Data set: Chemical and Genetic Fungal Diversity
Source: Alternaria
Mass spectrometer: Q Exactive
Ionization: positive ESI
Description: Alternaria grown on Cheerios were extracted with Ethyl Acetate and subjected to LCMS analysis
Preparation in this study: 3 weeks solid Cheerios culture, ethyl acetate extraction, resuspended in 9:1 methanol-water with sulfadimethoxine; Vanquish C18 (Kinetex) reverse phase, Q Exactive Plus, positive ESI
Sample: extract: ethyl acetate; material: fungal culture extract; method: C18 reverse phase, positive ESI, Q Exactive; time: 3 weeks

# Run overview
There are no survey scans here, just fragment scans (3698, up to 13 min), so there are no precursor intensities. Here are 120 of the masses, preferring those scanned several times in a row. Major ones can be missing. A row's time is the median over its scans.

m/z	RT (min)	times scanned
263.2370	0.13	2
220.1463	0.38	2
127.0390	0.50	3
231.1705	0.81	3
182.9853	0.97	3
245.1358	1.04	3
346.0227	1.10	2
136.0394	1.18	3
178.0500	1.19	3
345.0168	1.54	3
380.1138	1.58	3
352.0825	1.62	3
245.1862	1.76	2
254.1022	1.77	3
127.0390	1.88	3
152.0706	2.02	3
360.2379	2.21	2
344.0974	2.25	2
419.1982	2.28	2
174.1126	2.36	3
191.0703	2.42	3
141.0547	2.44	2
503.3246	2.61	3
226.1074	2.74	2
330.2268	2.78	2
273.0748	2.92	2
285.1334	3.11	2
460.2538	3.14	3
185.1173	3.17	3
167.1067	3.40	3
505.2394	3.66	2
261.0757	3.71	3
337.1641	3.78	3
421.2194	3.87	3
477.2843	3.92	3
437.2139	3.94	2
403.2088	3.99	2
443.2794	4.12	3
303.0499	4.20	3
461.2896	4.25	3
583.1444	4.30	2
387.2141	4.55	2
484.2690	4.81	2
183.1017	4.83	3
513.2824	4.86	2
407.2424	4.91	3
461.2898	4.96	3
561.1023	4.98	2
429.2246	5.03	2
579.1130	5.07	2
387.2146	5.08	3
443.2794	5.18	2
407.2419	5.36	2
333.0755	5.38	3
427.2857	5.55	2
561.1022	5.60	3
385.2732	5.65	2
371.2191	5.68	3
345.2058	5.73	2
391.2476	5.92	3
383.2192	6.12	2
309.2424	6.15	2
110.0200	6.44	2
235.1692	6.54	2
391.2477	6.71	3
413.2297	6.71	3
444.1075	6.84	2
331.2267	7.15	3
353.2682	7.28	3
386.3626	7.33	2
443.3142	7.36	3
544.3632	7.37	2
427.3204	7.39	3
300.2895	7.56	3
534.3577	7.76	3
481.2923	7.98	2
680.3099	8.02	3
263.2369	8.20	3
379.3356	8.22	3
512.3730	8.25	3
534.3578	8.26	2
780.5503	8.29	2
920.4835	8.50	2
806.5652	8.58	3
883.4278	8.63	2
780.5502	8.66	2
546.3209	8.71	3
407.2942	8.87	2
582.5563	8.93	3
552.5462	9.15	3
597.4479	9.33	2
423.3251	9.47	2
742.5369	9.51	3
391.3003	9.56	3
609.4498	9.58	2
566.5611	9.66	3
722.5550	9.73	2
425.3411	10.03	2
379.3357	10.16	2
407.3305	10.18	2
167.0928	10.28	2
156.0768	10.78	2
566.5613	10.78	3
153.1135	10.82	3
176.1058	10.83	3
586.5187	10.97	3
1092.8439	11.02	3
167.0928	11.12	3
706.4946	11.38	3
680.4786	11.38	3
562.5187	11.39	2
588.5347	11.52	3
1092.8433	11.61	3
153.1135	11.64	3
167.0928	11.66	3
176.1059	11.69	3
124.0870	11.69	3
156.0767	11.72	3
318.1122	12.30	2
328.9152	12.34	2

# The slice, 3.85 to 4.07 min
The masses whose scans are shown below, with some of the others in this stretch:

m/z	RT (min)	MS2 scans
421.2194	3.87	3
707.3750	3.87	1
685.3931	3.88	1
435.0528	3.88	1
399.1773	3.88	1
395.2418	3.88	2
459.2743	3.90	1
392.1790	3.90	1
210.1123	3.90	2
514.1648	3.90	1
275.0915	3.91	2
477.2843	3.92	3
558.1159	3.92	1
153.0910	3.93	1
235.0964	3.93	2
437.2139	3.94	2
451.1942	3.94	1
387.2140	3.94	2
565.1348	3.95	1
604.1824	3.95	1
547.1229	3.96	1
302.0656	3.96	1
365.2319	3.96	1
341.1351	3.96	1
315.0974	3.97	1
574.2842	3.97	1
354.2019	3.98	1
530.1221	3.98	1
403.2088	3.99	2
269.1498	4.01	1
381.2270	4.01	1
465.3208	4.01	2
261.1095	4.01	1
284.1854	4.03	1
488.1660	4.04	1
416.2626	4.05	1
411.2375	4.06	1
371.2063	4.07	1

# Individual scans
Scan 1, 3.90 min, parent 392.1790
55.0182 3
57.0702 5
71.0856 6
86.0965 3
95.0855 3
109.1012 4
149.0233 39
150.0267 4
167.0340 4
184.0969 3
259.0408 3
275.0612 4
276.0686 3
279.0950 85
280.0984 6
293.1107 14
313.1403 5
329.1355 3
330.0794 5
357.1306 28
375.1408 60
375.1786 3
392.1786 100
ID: C17H27N3NaO6+; most likely C17H27N3O6 as [M+Na]+. No structure assigned. Confidence 0.71.
Fragment ions: 392.1786 C17H27N3NaO6+ (precursor); 293.1107 C12H18N2NaO5+ (C5H9NO lost); 279.0950 C11H16N2NaO5+; 167.0340 C8H7O4+; 149.0233 C8H5O3+; 109.1012 C8H13+; 71.0856 C5H11+; 57.0702 C4H9+

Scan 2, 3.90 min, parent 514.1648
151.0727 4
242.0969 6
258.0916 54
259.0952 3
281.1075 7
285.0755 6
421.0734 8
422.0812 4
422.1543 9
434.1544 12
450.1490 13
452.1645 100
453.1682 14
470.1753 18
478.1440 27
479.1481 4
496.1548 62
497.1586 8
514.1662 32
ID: Ion C23H22F2N7O5+; neutral C23H21F2N7O5, RDBE 16; structure open.
Fragment ions: 514.1662 C23H22F2N7O5+ (precursor); 496.1548 C23H20F2N7O4+ (H2O lost); 478.1440 C23H18F2N7O3+ (2 H2O lost); 470.1753 C22H22F2N7O3+ (CO2 lost); 452.1645 C22H20F2N7O2+ (CH2O3 lost); 450.1490 C22H18F2N7O2+ (CH2O2 + H2O lost); 434.1544 C22H18F2N7O+ (CH4O4 lost); 422.1543 C21H18F2N7O+ (C2H4O4 lost); 421.0734 C21H11F2N4O4+; 281.1075 C20H13N2+

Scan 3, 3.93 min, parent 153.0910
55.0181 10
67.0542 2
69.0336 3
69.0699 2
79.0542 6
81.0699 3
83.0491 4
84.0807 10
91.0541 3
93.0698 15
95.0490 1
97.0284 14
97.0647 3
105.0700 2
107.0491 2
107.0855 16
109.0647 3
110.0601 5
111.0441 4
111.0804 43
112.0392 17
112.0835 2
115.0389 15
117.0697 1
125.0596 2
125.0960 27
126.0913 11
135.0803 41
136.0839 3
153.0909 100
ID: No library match. No confident formula. Neutral losses: H2O to 135.0803, CO to 125.0960, C2H2O to 111.0804, CH2O2 to 107.0855. Small ions: 135.0803 C9H11O+, 125.0960 C8H13O+, 111.0804 C7H11O+, 111.0441 C6H7O2+, 110.0601 C6H8NO+, 109.0647 C7H9O+, 107.0855 C8H11+, 97.0647 C6H9O+, 97.0284 C5H5O2+, 93.0698 C7H9+, 91.0541 C7H7+, 84.0807 C5H10N+, 83.0491 C5H7O+, 81.0699 C6H9+, 79.0542 C6H7+, 69.0699 C5H9+, 69.0336 C4H5O+, 55.0181 C3H3O+. Commonly read as 84.0807 (lysine or pipecolate immonium), though other structures fit.

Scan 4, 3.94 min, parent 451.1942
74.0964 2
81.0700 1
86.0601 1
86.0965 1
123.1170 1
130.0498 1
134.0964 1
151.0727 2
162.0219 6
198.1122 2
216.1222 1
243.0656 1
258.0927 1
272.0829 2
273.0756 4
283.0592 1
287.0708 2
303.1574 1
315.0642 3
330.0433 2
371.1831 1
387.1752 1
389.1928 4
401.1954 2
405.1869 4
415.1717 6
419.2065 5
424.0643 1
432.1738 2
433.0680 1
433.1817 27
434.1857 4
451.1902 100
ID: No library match. No confident formula. Small ions: 86.0601 C4H8NO+, 74.0964 C4H12N+.

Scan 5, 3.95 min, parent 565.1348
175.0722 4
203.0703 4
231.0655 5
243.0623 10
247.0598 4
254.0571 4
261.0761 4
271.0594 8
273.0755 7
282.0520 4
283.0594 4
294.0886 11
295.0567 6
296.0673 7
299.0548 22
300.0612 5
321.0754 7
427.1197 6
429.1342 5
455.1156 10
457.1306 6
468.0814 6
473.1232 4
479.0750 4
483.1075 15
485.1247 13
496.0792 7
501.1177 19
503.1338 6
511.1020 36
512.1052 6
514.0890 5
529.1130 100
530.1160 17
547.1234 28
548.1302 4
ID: C29H25O12+; most likely C29H24O12 as [M+H]+. No structure assigned. Confidence 0.99.
Fragment ions: 547.1234 C29H23O11+ (H2O lost); 529.1130 C29H21O10+ (2 H2O lost); 511.1020 C29H19O9+ (3 H2O lost); 503.1338 C28H23O9+ (CH2O3 lost); 501.1177 C28H21O9+ (CH2O2 + H2O lost); 485.1247 C28H21O8+ (CH4O4 lost); 483.1075 C28H19O8+; 479.0750 C28H15O8+; 473.1232 C27H21O8+ (C2H4O4 lost); 429.1342 C26H21O6+; 321.0754 C19H13O5+; 299.0548 C16H11O6+; 294.0886 C18H14O4+•; 283.0594 C16H11O5+; 273.0755 C15H13O5+; 271.0594 C15H11O5+; 261.0761 C14H13O5+; 231.0655 C13H11O4+

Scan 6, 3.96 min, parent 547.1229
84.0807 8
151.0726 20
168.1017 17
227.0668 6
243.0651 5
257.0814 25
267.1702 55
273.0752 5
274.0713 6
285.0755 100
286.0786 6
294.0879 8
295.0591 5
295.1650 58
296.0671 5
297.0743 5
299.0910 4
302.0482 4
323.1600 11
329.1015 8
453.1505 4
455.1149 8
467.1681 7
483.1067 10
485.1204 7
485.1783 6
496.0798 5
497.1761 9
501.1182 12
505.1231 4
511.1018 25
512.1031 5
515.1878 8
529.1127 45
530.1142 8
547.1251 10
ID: C29H23O11+; most likely C29H22O11 as [M+H]+. No structure assigned. A better scan would help confirm this. Confidence 0.84.
Fragment ions: 547.1251 C29H23O11+ (precursor); 529.1127 C29H21O10+ (H2O lost); 511.1018 C29H19O9+ (2 H2O lost); 501.1182 C28H21O9+ (CH2O2 lost); 483.1067 C28H19O8+ (CH2O2 + H2O lost); 329.1015 C18H17O6+; 299.0910 C17H15O5+; 295.0591 C17H11O5+; 285.0755 C16H13O5+; 273.0752 C15H13O5+; 257.0814 C15H13O4+; 243.0651 C14H11O4+

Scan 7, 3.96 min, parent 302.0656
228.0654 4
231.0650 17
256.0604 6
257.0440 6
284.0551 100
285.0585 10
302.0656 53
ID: C15H12NO6+; most likely C15H11NO6 as [M+H]+. No structure assigned. Confidence 0.98.
Fragment ions: 302.0656 C15H12NO6+ (precursor); 284.0551 C15H10NO5+ (H2O lost); 257.0440 C14H9O5+ (CH3NO lost); 256.0604 C14H10NO4+ (CH2O2 lost); 231.0650 C13H11O4+ (C2HNO2 lost); 228.0654 C13H10NO3+ (C2H2O3 lost)

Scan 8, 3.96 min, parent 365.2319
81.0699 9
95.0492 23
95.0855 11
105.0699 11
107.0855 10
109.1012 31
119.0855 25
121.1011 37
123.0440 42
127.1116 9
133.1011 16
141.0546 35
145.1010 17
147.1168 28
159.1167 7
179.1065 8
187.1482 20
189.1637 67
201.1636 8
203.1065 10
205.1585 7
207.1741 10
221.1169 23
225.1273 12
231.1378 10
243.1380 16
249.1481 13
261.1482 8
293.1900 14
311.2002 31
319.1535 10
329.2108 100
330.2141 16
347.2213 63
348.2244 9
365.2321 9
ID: Composition C21H33O5+; not identified further. Confidence 1.00.
Fragment ions: 365.2321 C21H33O5+ (precursor); 347.2213 C21H31O4+ (H2O lost); 329.2108 C21H29O3+ (2 H2O lost); 311.2002 C21H27O2+ (3 H2O lost); 293.1900 C21H25O+; 261.1482 C16H21O3+; 249.1481 C15H21O3+; 231.1378 C15H19O2+; 221.1169 C13H17O3+; 207.1741 C14H23O+; 205.1585 C14H21O+; 203.1065 C13H15O2+; 201.1636 C15H21+; 189.1637 C14H21+; 187.1482 C14H19+; 179.1065 C11H15O2+; 159.1167 C12H15+; 147.1168 C11H15+; 145.1010 C11H13+; 141.0546 C7H9O3+; 133.1011 C10H13+; 127.1116 C8H15O+; 123.0440 C7H7O2+; 119.0855 C9H11+; 109.1012 C8H13+; 107.0855 C8H11+; 105.0699 C8H9+; 95.0855 C7H11+; 95.0492 C6H7O+; 81.0699 C6H9+

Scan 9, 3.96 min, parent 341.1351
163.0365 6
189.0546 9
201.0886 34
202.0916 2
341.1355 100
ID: Ion formula probably C18H22NaO5+. This ion alone may not settle the call. Confidence 0.62.
Fragment ions: 341.1355 C18H22NaO5+ (precursor); 201.0886 C11H14NaO2+; 189.0546 C11H9O3+; 163.0365 C7H8NaO3+

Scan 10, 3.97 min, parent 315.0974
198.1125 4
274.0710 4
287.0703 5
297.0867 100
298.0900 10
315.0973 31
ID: Ion formula probably C16H15N2O5+. Confidence 0.66.
Fragment ions: 315.0973 C16H15N2O5+ (precursor); 297.0867 C16H13N2O4+ (H2O lost)

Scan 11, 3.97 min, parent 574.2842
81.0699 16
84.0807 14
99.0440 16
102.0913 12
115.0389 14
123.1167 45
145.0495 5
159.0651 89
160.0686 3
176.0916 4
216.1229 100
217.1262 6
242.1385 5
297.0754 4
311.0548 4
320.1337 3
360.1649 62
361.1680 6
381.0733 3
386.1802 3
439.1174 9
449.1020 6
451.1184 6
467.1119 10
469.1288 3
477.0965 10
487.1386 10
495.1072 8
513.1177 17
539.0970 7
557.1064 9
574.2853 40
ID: Ion formula probably C27H44NO12+. Confidence 0.78.
Fragment ions: 574.2853 C27H44NO12+ (precursor); 360.1649 C16H26NO8+; 242.1385 C12H20NO4+; 216.1229 C10H18NO4+; 176.0916 C7H14NO4+; 159.0651 C7H11O4+; 145.0495 C6H9O4+; 123.1167 C9H15+; 115.0389 C5H7O3+; 102.0913 C5H12NO+; 99.0440 C5H7O2+; 84.0807 C5H10N+; 81.0699 C6H9+

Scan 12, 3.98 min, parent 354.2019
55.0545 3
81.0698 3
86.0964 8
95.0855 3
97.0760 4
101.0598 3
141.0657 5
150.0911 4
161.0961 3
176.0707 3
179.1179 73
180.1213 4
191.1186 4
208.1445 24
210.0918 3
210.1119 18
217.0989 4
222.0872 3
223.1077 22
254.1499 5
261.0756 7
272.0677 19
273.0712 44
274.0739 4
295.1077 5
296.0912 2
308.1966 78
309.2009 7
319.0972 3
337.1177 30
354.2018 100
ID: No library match. No confident formula. Neutral losses: CH2O2 to 308.1966, C6H10O4 to 208.1445. Small ions: 150.0911 C9H12NO+, 141.0657 C6H9N2O2+, 97.0760 C5H9N2+, 86.0964 C5H12N+.

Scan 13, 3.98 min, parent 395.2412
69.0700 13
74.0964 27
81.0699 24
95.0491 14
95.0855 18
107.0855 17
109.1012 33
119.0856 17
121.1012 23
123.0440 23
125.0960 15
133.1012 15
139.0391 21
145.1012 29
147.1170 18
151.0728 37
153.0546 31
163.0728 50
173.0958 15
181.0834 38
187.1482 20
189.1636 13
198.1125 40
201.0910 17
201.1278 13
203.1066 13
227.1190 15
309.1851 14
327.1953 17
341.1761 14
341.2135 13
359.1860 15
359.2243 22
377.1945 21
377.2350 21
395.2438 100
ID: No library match. No confident formula. Small ions: 153.0546 C8H9O3+, 147.1170 C11H15+, 145.1012 C11H13+, 139.0391 C7H7O3+, 133.1012 C10H13+, 125.0960 C8H13O+, 123.0440 C7H7O2+, 119.0856 C9H11+, 109.1012 C8H13+, 107.0855 C8H11+, 95.0855 C7H11+, 95.0491 C6H7O+, 81.0699 C6H9+, 74.0964 C4H12N+, 69.0700 C5H9+.

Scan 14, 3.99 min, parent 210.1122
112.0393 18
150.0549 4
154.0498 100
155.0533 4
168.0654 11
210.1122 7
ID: Composition C11H16NO3+; not identified further. Confidence 1.00.
Fragment ions: 210.1122 C11H16NO3+ (precursor); 168.0654 C8H10NO3+ (C3H6 lost); 154.0498 C7H8NO3+ (C4H8 lost); 150.0549 C8H8NO2+ (C3H8O lost); 112.0393 C5H6NO2+ (C6H10O lost)

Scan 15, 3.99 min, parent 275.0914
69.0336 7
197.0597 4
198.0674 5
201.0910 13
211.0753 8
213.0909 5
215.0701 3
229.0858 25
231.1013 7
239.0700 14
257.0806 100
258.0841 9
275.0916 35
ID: Composition C15H15O5+; not identified further. Confidence 1.00.
Fragment ions: 275.0916 C15H15O5+ (precursor); 257.0806 C15H13O4+ (H2O lost); 239.0700 C15H11O3+ (2 H2O lost); 231.1013 C14H15O3+ (CO2 lost); 229.0858 C14H13O3+ (CH2O2 lost); 213.0909 C14H13O2+ (CH2O3 lost); 211.0753 C14H11O2+ (CH2O2 + H2O lost); 201.0910 C13H13O2+ (C2H2O3 lost); 69.0336 C4H5O+

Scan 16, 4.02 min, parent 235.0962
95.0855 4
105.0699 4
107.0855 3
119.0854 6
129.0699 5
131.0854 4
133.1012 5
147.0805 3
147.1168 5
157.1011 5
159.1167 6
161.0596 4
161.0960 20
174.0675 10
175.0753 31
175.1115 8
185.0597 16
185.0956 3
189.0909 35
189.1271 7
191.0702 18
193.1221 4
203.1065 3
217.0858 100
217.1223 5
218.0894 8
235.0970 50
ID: C13H15O4+; most likely C13H14O4 as [M+H]+. No structure assigned. Confidence 0.83.
Fragment ions: 235.0970 C13H15O4+ (precursor); 217.0858 C13H13O3+ (H2O lost); 191.0702 C11H11O3+ (C2H4O lost); 189.0909 C12H13O2+ (CH2O2 lost); 185.0597 C12H9O2+; 175.0753 C11H11O2+ (C2H4O2 lost); 174.0675 C11H10O2+•; 161.0960 C11H13O+ (C2H2O3 lost); 157.1011 C12H13+ (CH2O4 lost); 147.1168 C11H15+ (C2O4 lost); 133.1012 C10H13+; 131.0854 C10H11+; 129.0699 C10H9+; 119.0854 C9H11+; 105.0699 C8H9+

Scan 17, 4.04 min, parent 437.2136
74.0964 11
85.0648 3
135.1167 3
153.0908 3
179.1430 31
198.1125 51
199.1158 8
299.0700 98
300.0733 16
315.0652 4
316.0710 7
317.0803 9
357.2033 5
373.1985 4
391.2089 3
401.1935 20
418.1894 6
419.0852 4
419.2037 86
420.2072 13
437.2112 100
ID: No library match. No confident formula. Neutral losses: H2O to 419.2037, 2 H2O to 401.1935. Small ions: 74.0964 C4H12N+.

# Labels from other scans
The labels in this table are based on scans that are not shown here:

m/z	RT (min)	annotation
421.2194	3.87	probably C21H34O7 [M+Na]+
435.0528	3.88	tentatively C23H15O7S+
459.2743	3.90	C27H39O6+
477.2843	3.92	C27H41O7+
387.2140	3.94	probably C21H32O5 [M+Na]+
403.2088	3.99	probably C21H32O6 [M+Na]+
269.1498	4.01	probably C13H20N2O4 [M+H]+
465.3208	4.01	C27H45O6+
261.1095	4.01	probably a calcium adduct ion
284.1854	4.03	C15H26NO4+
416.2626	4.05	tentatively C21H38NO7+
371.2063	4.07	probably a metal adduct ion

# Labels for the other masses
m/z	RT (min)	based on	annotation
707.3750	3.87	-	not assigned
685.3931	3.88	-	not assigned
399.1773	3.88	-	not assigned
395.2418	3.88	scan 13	not assigned
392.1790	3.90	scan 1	probably C17H27N3O6 [M+Na]+
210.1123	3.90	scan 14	C11H16NO3+
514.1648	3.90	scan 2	C23H22F2N7O5+
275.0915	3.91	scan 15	C15H15O5+
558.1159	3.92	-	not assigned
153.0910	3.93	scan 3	not assigned
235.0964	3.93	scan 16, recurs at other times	probably C13H14O4 [M+H]+ (perhaps background, or a peak's tail)
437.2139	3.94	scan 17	not assigned
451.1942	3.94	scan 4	not assigned
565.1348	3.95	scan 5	probably C29H24O12 [M+H]+
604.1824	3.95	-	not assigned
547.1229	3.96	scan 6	probably C29H22O11 [M+H]+
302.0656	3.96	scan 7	probably C15H11NO6 [M+H]+
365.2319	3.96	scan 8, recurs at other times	C21H33O5+ (perhaps background, or a peak's tail)
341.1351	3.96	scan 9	tentatively C18H22NaO5+
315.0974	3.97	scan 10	tentatively C16H15N2O5+
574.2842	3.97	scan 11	tentatively C27H44NO12+
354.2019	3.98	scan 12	not assigned
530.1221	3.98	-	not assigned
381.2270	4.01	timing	probably [M+H]+ of the molecule that gives 403.2088 (C21H32O6)
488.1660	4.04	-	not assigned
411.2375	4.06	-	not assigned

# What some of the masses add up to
- At 3.99 min, 2 masses probably come from one molecule, C21H32O6: 403.2088 [M+Na]+ and 381.2270 [M+H]+.